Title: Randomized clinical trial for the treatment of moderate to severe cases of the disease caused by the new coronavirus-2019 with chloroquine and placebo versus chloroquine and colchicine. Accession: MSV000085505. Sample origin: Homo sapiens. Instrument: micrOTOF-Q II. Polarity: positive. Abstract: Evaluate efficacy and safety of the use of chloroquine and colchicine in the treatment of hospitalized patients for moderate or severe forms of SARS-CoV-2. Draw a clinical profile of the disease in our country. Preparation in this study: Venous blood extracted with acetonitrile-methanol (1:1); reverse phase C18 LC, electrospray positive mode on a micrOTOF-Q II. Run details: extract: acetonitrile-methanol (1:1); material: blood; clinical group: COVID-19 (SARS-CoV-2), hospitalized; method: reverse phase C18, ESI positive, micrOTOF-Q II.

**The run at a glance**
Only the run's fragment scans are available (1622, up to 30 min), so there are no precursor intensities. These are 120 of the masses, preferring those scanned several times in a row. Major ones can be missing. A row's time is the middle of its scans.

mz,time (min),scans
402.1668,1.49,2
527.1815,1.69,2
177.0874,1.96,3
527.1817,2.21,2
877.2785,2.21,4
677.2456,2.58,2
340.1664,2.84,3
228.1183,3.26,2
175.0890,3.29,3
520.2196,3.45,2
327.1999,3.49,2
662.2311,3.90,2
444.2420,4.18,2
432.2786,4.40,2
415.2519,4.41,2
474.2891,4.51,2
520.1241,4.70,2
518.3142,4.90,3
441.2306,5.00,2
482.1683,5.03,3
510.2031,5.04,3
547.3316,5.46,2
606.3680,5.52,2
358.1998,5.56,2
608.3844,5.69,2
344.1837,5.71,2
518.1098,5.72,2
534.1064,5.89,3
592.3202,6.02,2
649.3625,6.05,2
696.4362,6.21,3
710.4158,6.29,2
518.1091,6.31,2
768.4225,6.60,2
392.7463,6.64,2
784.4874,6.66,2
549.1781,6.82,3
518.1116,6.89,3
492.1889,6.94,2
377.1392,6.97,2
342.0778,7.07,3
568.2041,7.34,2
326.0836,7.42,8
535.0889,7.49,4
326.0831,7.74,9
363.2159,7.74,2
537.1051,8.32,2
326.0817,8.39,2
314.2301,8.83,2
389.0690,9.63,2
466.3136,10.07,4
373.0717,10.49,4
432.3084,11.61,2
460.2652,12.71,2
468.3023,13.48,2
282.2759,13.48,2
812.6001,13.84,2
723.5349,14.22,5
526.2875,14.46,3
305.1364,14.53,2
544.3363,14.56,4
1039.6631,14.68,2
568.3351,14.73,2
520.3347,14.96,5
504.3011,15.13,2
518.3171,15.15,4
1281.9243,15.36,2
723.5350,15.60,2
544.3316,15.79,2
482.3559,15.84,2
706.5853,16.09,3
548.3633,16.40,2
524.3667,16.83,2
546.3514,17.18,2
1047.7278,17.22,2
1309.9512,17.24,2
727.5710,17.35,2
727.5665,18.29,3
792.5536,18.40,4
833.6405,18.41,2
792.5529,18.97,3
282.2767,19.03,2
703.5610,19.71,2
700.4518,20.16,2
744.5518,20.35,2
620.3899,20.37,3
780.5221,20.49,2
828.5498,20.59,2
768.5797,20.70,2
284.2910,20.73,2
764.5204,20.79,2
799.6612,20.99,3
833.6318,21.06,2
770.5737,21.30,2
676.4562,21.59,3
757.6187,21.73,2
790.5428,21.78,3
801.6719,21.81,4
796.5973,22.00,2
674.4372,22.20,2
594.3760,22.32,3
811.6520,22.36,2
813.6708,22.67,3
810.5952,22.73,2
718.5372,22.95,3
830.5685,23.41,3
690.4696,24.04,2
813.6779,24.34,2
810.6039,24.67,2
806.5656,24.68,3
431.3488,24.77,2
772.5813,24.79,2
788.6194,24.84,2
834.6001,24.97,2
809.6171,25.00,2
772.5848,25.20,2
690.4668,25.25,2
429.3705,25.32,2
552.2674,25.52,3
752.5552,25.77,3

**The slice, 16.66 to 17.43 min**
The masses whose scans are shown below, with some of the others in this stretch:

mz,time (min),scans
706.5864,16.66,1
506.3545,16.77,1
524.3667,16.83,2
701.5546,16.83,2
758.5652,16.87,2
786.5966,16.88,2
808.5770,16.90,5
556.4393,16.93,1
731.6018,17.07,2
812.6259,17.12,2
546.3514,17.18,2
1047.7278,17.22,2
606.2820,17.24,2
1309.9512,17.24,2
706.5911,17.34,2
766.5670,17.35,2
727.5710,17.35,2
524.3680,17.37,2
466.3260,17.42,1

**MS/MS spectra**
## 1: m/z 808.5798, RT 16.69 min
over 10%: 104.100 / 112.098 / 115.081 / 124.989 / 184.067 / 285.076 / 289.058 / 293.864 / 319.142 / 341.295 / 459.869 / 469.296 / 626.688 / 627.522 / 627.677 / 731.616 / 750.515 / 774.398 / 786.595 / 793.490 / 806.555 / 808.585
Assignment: Best ion formula, uncertain: C46H83NO8P+. A better scan would help confirm this.

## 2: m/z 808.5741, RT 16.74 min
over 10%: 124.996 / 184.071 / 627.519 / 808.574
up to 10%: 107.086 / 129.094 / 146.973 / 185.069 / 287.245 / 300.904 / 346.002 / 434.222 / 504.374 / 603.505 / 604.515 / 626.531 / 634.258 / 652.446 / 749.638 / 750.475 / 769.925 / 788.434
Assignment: Best ion formula, uncertain: C46H83NO8P+. A better scan would help confirm this.

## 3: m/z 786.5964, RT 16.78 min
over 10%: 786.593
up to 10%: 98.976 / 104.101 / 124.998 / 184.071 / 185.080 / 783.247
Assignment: PC 36:2, C44H84NO8P, [M+H]+; phosphatidylcholine by its class-specific fragments.
Peaks: 184.071 C5H15NO4P+; 185.080 C9H13O4+; 786.593 precursor

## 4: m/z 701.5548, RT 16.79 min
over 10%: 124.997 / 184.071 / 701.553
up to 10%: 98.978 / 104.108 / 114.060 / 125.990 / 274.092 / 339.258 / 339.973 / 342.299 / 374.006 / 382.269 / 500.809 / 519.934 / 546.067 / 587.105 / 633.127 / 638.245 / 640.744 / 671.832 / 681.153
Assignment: [M+H]+ of SM 34:2;O2, C39H77N2O6P (rule-based lipid annotation). Only the total of carbons and double bonds is known.
Peaks: 104.108 C5H14NO+; 124.997 C4HN2O3+; 184.071 C5H15NO4P+; 342.299 C20H40NO3+; 701.553 precursor

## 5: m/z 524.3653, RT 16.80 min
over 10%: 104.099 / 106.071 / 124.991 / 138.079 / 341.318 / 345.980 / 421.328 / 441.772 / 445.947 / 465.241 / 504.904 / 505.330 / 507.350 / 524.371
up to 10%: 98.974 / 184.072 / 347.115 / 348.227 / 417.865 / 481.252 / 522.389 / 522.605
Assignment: Ion formula C26H55NO7P+; adduct and structure open. A better scan would help confirm this. Some main peaks are unassigned, so the spectrum may be mixed.

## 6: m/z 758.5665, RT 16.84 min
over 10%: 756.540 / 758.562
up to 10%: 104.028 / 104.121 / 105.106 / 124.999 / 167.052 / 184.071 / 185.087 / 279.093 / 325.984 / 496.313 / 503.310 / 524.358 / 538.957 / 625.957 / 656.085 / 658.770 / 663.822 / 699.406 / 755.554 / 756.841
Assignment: phosphatidylcholine; PC 34:2; C42H80NO8P; [M+H]+.
Peaks: 124.999 C2H6O4P+; 184.071 C5H15NO4P+; 503.310 C26H48O7P+; 758.562 precursor

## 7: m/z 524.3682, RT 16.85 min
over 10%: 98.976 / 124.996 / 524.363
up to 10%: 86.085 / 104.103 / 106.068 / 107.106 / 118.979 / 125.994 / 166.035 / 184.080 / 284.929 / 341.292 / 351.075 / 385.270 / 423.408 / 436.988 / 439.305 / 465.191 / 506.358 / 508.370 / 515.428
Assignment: Ion formula C26H55NO7P+; adduct and structure open.

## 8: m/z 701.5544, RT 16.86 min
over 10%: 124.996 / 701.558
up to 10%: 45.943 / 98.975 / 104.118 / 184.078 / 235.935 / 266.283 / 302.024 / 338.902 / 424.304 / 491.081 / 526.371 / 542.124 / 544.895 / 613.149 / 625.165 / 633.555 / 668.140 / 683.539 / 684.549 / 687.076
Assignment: Best ion formula, uncertain: C39H78N2O6P+.

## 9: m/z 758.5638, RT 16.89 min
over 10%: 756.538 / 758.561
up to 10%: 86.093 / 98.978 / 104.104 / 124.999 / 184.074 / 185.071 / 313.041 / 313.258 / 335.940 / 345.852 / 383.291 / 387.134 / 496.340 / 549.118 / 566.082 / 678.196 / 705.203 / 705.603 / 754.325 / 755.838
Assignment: Best ion formula, uncertain: C42H81NO8P+.

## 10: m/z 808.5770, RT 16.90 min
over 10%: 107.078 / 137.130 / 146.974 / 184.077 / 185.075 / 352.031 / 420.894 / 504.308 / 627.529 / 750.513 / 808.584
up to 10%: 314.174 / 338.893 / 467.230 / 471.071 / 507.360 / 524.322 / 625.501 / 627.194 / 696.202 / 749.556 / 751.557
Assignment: Best ion formula, uncertain: C46H83NO8P+. A better scan would help confirm this.

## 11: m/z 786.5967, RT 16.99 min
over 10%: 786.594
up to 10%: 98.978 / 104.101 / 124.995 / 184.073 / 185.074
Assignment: PC 36:2, C44H84NO8P, [M+H]+; phosphatidylcholine by its class-specific fragments.
Peaks: 184.073 C5H15NO4P+; 786.594 precursor

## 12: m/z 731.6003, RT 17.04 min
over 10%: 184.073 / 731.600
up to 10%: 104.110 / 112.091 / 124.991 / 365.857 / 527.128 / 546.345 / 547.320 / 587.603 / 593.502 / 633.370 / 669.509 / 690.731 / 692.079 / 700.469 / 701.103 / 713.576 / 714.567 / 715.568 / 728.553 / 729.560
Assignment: Fragments are those of a sphingomyelin. Mass fits SM 36:1;O2, C41H83N2O6P, as [M+H]+.
Peaks: 184.073 C5H15NO4P+; 593.502 C32H70N2O5P+; 715.568 C40H80N2O6P+ (loss of CH4); 731.600 precursor

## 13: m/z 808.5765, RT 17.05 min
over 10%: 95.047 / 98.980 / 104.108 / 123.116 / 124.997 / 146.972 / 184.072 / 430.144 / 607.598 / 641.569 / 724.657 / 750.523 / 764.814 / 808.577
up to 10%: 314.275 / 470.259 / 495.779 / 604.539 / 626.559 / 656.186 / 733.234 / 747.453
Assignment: Ion formula C44H84NNaO8P+; adduct and structure open. Another ion of the same compound would help confirm this.

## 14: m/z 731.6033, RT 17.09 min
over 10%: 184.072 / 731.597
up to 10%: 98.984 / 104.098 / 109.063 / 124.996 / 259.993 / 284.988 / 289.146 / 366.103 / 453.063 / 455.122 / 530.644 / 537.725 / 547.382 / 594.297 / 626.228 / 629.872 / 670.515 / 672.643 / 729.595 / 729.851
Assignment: sphingomyelin; SM 36:1;O2; C41H83N2O6P; [M+H]+. Only the total of carbons and double bonds is known.
Peaks: 98.984 H4O4P+; 109.063 C7H9O+; 184.072 C5H15NO4P+; 547.382 C28H56N2O6P+

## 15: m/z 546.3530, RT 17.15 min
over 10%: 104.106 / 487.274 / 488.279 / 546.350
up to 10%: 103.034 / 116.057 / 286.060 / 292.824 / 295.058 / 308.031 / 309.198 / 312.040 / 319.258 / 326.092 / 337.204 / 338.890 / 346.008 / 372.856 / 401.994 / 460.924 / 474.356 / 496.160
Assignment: Probably LPC 18:0, C26H54NO7P, as [M+Na]+. Confidence 0.77.
Peaks: 104.106 C5H14NO+; 319.258 C19H36NaO2+; 487.274 C23H45NaO7P+ (loss of C3H9N); 546.350 precursor

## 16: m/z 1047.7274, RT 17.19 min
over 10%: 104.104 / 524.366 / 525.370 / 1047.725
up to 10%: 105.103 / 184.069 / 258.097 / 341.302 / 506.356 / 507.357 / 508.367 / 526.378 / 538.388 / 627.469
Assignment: Appears at about the same time as scan 15, and the two masses fit one molecule, C26H54NO7P, as [M+Na]+ there and [2M+H]+ here. So this ion is probably C52H109N2O14P2+.

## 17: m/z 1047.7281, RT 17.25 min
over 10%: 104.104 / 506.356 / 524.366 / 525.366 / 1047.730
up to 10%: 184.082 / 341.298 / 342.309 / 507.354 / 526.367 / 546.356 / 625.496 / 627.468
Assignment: Comes out with scan 15, and the two masses fit one molecule, C26H54NO7P, as [M+Na]+ there and [2M+H]+ here. That would make the ion C52H109N2O14P2+.

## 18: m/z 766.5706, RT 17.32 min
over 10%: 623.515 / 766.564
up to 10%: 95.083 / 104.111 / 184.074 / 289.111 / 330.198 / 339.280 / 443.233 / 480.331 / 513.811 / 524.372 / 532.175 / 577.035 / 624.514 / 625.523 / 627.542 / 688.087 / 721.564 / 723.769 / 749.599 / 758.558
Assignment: Lipid: PC O-36:5 (C44H80NO7P, [M+H]+). Only the total of carbons and double bonds is known.
Peaks: 524.372 C26H55NO7P+; 623.515 C38H72O4P+; 625.523 C41H69O4+; 627.542 C38H76O4P+; 766.564 precursor

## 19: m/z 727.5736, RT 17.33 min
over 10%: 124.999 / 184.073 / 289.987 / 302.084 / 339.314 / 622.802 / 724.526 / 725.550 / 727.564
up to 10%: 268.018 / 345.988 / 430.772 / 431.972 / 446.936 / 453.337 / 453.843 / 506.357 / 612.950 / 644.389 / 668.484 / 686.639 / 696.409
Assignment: [M+H]+ of SM 36:3;O2, C41H79N2O6P (rule-based lipid annotation). Sum composition; the individual chains are not resolved.
Peaks: 506.357 C26H53NO6P+

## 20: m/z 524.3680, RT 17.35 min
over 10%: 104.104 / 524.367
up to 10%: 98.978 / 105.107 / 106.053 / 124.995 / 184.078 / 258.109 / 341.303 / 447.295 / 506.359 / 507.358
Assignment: Ion formula C26H55NO7P+; adduct and structure open.

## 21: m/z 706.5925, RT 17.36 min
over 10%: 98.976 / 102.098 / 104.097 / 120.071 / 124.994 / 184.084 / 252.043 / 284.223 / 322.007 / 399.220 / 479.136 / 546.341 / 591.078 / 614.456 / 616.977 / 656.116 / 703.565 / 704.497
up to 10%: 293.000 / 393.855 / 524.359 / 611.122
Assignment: Best ion formula, uncertain: C39H82N2O6P+. The selected precursor is its M+1 isotope peak.

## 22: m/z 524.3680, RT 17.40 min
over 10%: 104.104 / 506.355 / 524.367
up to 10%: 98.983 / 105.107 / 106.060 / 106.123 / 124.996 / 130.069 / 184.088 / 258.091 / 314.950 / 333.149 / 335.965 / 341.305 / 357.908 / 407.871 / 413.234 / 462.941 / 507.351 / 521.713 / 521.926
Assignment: Ion formula C26H55NO7P+; adduct and structure open.

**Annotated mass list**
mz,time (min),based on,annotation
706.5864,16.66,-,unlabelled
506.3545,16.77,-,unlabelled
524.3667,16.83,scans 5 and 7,probably C26H55NO7P+ (the spectrum may be mixed)
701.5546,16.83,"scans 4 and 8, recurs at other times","SM 34:2;O2, C39H77N2O6P [M+H]+ (perhaps background, or a peak's tail)"
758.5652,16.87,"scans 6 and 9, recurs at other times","PC 34:2, C42H80NO8P [M+H]+ (perhaps background, or a peak's tail)"
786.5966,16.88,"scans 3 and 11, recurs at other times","PC 36:2, C44H84NO8P [M+H]+ (perhaps background, or a peak's tail)"
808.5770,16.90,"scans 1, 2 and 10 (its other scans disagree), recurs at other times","tentatively C46H83NO8P+ (perhaps background, or a peak's tail)"
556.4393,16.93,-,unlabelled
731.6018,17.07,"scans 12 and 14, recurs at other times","SM 36:1;O2, C41H83N2O6P [M+H]+ (perhaps background, or a peak's tail)"
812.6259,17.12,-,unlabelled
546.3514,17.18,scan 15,"likely LPC 18:0, C26H54NO7P [M+Na]+"
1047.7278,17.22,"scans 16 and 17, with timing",probably [2M+H]+ of the molecule that gives 546.3514 (likely LPC 18:0)
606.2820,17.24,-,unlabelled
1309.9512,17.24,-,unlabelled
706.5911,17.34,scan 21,perhaps an isotope peak of C39H82N2O6P+
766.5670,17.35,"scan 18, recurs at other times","PC O-36:5, C44H80NO7P [M+H]+ (perhaps background, or a peak's tail)"
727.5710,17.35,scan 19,"SM 36:3;O2, C41H79N2O6P [M+H]+"
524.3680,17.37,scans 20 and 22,probably C26H55NO7P+
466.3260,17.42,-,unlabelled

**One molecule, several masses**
- At 17.18 min, 2 masses probably come from one molecule, likely LPC 18:0 (C26H54NO7P): 546.3514 [M+Na]+ and 1047.7278 [2M+H]+.